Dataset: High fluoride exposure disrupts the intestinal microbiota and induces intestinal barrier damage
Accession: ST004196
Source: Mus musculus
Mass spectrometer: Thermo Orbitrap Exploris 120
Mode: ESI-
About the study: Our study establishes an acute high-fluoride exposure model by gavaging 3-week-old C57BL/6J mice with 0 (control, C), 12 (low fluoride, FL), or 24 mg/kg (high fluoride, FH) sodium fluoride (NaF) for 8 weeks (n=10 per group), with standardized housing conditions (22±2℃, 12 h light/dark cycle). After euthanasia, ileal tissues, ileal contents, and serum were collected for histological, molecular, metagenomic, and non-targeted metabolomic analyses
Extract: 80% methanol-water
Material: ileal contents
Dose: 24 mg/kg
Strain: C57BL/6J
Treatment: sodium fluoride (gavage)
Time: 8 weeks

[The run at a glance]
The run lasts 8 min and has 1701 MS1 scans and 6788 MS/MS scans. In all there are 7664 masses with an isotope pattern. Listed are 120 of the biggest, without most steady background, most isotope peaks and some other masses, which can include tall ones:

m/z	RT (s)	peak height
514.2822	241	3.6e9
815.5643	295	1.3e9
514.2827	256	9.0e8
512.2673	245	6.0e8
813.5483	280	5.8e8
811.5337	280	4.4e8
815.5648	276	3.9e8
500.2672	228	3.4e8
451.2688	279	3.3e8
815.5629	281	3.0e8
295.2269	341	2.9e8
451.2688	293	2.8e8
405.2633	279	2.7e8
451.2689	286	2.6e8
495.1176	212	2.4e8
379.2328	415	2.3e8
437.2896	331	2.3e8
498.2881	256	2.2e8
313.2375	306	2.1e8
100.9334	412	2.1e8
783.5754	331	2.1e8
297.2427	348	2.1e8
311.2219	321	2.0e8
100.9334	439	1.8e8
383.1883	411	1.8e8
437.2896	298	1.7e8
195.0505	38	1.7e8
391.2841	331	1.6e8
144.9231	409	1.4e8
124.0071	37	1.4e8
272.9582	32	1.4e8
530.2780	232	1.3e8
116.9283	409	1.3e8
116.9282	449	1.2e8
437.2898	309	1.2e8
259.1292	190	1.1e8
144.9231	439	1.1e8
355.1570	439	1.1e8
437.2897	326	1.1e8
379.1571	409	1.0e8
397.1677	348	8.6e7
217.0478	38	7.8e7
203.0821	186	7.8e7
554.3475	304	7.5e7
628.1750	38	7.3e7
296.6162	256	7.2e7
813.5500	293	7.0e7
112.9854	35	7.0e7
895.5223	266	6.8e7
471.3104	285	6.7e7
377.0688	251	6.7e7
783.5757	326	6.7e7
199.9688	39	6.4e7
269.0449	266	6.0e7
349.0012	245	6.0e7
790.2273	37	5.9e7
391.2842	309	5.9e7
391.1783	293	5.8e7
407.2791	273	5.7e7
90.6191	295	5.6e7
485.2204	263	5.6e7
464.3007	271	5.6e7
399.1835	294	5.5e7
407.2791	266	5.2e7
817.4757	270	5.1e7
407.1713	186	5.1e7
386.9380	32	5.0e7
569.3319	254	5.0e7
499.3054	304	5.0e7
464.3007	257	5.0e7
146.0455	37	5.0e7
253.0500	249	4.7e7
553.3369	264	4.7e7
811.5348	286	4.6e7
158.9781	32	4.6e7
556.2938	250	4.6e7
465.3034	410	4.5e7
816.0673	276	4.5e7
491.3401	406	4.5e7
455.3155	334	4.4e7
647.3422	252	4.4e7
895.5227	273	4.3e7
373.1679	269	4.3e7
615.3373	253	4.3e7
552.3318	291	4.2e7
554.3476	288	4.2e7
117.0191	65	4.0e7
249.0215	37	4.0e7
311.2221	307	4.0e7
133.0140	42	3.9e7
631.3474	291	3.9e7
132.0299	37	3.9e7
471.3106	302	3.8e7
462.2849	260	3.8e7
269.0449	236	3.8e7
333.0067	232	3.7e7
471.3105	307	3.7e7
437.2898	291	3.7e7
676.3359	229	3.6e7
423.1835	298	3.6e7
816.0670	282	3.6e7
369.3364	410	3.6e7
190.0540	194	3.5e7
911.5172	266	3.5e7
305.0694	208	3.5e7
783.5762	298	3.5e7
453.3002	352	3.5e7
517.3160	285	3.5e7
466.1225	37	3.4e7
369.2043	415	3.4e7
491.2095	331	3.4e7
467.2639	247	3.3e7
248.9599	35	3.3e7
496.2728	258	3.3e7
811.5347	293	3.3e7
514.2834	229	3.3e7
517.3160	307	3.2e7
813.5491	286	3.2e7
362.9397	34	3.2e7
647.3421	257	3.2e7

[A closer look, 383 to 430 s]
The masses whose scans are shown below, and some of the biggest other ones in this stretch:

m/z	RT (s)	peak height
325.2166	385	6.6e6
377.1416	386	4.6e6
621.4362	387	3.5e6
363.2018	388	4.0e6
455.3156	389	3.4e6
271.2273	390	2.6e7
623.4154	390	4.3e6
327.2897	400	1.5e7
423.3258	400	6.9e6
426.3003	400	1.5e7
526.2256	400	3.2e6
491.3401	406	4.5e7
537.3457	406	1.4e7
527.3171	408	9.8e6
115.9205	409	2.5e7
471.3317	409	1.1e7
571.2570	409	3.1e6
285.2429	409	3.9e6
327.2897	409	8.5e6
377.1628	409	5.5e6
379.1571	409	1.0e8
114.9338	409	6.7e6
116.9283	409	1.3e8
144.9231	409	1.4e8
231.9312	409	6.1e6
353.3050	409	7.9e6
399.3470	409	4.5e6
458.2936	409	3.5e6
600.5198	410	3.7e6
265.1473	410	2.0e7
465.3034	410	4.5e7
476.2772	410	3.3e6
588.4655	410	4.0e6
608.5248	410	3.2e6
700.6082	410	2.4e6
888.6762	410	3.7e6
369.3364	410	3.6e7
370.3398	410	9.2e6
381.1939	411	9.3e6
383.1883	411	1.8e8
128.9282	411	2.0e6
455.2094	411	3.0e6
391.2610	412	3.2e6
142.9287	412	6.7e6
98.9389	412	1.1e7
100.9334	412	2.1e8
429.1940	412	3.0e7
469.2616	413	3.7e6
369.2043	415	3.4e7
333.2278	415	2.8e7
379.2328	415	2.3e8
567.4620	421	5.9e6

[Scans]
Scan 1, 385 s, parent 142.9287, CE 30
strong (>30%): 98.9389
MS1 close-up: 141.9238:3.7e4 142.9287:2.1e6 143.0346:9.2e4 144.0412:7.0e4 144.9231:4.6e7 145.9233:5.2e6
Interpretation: Likely inorganic or metal-containing ion. (p = 0.80)

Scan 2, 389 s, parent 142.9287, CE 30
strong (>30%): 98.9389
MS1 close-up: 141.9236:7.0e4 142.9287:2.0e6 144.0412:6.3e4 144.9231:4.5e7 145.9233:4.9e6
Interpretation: Likely inorganic or metal-containing ion. (p = 0.80)

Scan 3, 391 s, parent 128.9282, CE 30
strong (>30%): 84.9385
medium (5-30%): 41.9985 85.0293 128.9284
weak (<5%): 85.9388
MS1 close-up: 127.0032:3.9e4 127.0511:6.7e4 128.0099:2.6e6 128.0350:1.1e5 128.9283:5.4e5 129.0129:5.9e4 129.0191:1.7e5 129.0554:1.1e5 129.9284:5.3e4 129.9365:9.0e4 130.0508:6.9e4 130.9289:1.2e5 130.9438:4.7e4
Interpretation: Likely inorganic or metal-containing ion. (p = 0.80)

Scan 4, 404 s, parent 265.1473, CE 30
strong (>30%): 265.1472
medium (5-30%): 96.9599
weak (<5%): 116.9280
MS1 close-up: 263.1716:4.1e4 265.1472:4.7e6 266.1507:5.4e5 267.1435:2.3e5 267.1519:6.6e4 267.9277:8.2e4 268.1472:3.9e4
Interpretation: Dodecyl sulfate, CCCCCCCCCCCCOS(=O)(=O)O or a close isomer (C12H26O4S, [M-H]-). (p = 0.91) Likely class: Organic sulfuric acids and derivatives.

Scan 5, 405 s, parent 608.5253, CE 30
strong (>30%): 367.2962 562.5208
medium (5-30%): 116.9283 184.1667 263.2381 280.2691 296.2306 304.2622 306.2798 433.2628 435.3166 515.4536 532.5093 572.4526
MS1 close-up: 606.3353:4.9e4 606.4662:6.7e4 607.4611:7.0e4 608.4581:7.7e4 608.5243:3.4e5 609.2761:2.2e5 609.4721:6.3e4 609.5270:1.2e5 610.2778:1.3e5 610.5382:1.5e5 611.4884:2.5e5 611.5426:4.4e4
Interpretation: Peaks explained: 562.5208 C36H68NO3-, 306.2798 C20H36NO-, 263.2381 C18H31O-. Composition C37H70NO5-; not identified further. (p = 1.00) Likely class: Sphingolipids.

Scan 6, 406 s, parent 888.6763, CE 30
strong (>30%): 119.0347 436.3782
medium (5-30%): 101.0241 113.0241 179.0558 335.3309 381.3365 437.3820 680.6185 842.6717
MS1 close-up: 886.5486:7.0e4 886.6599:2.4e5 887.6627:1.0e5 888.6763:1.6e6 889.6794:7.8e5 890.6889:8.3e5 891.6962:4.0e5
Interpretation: Assigned product ions: 842.6717 C48H92NO10-, 680.6185 C42H82NO5-, 436.3782 C27H50NO3-, 119.0347 C4H7O4-, 113.0241 C5H5O3-, 101.0241 C4H5O3-. Composition C49H94NO12-; not identified further. (p = 0.99)

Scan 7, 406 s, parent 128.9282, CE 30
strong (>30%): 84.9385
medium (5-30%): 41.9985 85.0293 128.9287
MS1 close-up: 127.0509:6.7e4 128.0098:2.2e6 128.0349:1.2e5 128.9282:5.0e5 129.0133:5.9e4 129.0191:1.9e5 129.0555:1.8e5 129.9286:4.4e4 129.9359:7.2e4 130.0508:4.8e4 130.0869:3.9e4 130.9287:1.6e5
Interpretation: Likely inorganic or metal-containing ion. (p = 0.80)

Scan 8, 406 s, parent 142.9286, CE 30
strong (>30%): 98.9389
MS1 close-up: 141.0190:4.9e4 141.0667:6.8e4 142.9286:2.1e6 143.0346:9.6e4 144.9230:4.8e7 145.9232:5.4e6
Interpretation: Likely inorganic or metal-containing ion. A better scan would help confirm this. (p = 0.78)

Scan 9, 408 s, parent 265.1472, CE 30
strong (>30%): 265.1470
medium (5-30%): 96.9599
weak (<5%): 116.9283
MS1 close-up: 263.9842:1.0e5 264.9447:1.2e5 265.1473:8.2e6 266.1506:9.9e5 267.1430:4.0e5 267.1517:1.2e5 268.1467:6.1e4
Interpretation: Dodecyl sulfate, CCCCCCCCCCCCOS(=O)(=O)O or a close isomer (C12H26O4S, [M-H]-). (p = 0.91) Likely class: Organic sulfuric acids and derivatives.

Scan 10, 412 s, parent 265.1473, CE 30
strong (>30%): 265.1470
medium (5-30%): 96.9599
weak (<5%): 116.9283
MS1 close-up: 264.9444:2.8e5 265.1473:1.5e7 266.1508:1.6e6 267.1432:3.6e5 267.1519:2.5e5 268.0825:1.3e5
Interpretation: Dodecyl sulfate, CCCCCCCCCCCCOS(=O)(=O)O or a close isomer (C12H26O4S, [M-H]-). (p = 0.91)

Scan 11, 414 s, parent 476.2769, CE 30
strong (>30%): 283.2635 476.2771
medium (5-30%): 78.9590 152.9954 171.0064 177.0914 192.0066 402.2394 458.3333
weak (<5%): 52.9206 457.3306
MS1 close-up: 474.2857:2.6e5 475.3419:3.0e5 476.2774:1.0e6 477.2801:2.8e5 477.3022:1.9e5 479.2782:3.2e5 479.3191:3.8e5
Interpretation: Assigned product ions: 283.2635 C18H35O2-, 152.9954 C3H6O5P-. Best ion formula, uncertain: C23H43NO7P-. (p = 0.66).
Structure candidates for C23H44NO7P [M-H]-, most likely first: GP-NAE 18:2, CCCCCC=CCC=CCCCCCCCC(=O)NCCOP(=O)(O)OCC(O)CO (43%); CCCCCC=CCC=CCCCCCCCC(=O)C(CN)OP(=O)(O)OCC(O)CO (5%); other (52%)

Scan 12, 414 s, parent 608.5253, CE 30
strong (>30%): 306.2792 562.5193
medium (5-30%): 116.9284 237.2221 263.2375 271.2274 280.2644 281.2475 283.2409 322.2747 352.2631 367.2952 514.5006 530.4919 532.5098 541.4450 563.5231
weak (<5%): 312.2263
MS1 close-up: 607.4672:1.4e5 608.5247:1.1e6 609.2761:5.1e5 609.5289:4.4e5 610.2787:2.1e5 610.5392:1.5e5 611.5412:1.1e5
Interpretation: Peaks explained: 562.5193 C36H68NO3-, 306.2792 C20H36NO-, 263.2375 C18H31O-. Composition C37H70NO5-; not identified further. (p = 1.00) Likely class: Sphingolipids.

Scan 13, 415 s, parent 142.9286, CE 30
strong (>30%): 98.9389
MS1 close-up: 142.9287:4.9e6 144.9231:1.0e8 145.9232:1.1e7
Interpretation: Likely inorganic or metal-containing ion. A better scan would help confirm this. (p = 0.77)

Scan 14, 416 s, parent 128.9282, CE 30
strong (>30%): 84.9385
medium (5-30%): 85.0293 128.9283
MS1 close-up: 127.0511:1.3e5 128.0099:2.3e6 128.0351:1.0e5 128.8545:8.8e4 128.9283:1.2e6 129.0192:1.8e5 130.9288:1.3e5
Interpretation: Likely inorganic or metal-containing ion. (p = 0.80)

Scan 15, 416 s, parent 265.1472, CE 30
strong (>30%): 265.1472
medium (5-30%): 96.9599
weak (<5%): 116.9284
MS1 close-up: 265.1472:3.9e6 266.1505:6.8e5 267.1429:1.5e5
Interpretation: Dodecyl sulfate, CCCCCCCCCCCCOS(=O)(=O)O or a close isomer (C12H26O4S, [M-H]-). (p = 0.91) Likely class: Organic sulfuric acids and derivatives.

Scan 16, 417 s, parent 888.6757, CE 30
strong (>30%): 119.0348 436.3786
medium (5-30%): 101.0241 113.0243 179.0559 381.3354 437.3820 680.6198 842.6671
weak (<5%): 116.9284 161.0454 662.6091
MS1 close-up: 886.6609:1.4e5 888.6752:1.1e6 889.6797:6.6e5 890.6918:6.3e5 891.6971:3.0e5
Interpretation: Assigned ions: 680.6198 C42H82NO5-, 436.3786 C27H50NO3-, 119.0348 C4H7O4-, 101.0241 C4H5O3-. Composition C49H94NO12-; not identified further. (p = 0.99)

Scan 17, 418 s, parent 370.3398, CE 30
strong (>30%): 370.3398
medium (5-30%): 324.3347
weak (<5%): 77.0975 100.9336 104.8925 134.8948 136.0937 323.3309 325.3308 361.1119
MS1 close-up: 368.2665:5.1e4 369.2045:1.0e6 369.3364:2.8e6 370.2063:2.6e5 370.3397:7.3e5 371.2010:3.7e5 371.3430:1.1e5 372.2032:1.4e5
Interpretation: Precursor loses CH2O2 to 324.3347. Composition C23H45O3-; not identified further. The selected precursor is its M+1 isotope peak.

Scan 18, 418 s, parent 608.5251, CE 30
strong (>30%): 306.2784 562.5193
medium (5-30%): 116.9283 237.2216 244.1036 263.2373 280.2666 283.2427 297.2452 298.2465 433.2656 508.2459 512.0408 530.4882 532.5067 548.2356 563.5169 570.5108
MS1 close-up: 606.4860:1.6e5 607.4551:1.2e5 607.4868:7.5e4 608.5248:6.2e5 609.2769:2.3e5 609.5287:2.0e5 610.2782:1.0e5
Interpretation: Fragments: 570.5108 C34H68NO5-, 562.5193 C36H68NO3-. Composition C37H70NO5-; not identified further. (p = 1.00) Likely class: Sphingolipids.

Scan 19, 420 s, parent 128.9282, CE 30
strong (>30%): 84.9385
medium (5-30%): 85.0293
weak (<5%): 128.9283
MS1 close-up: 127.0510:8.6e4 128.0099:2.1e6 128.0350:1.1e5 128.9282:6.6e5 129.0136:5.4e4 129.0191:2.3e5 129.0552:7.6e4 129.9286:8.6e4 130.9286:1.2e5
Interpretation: Likely inorganic or metal-containing ion. (p = 0.80)

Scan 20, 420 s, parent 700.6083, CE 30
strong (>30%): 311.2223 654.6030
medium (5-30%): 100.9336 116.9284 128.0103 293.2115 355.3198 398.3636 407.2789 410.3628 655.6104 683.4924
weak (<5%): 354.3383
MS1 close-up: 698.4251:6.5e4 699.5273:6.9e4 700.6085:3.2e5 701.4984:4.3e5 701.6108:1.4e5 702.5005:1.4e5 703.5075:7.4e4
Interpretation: Peaks explained: 654.6030 C40H80NO5-, 410.3628 C25H48NO3-, 398.3636 C24H48NO3-, 311.2223 C18H31O4-. Composition C41H82NO7-; not identified further. (p = 1.00) Likely class: Sphingolipids.

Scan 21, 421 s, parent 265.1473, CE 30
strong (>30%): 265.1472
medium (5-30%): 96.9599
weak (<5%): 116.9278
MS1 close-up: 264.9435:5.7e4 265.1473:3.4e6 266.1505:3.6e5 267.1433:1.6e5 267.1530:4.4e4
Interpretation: Dodecyl sulfate, CCCCCCCCCCCCOS(=O)(=O)O or a close isomer (C12H26O4S, [M-H]-). (p = 0.91) Likely class: Organic sulfuric acids and derivatives.

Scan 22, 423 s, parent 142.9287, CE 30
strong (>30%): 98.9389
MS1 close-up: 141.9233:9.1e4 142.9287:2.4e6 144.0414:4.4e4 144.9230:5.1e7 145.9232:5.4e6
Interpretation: Likely inorganic or metal-containing ion. A better scan would help confirm this. (p = 0.74)

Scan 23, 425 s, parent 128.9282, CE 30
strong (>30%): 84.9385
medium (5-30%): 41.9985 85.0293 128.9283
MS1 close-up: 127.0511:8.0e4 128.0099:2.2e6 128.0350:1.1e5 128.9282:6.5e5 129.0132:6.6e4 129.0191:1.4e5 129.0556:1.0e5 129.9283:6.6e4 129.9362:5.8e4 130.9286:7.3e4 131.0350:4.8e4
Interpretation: Likely inorganic or metal-containing ion. (p = 0.80)

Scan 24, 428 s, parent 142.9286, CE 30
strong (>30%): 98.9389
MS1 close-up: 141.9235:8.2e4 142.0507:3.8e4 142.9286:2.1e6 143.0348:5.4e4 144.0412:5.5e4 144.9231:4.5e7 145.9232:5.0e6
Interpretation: Likely inorganic or metal-containing ion. A better scan would help confirm this. (p = 0.78)

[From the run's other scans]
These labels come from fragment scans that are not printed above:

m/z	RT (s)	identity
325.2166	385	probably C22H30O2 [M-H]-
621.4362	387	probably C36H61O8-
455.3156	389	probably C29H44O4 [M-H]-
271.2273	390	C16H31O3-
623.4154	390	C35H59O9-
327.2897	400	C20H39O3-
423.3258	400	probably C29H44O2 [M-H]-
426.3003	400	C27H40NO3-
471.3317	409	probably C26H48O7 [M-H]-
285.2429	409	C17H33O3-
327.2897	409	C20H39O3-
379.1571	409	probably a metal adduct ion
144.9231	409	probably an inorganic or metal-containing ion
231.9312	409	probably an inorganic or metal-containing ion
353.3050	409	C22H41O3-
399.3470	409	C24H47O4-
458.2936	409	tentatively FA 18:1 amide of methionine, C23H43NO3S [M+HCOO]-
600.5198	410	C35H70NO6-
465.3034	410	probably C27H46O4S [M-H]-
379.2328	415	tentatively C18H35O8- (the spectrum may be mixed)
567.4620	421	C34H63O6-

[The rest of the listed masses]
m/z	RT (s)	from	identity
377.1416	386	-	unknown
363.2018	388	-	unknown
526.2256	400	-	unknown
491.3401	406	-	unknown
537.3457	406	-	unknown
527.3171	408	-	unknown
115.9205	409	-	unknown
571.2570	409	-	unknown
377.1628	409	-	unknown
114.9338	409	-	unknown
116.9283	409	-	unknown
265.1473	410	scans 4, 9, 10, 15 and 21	Dodecyl sulfate or an isomer, C12H26O4S [M-H]-, usually a lab contaminant
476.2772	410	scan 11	tentatively C23H43NO7P-
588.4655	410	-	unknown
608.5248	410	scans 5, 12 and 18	C37H70NO5-
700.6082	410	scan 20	C41H82NO7-
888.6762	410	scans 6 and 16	C49H94NO12-
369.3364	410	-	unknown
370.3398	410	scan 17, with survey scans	probably an isotope peak of 369.3364
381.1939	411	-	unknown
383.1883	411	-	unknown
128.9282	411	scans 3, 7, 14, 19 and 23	probably an inorganic or metal-containing ion
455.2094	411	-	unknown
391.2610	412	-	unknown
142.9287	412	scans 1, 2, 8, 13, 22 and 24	probably an inorganic or metal-containing ion
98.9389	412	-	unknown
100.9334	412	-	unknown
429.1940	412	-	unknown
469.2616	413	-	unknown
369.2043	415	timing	probably [M+Cl]- of the molecule that gives 379.2328 (tentatively C17H34O6)
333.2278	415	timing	probably [M-H]- of the molecule that gives 379.2328 (tentatively C17H34O6)

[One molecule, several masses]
- At 415 s, 3 masses probably come from one molecule, C17H34O6: 379.2328 [M+HCOO]-, 333.2278 [M-H]- and 369.2043 [M+Cl]-.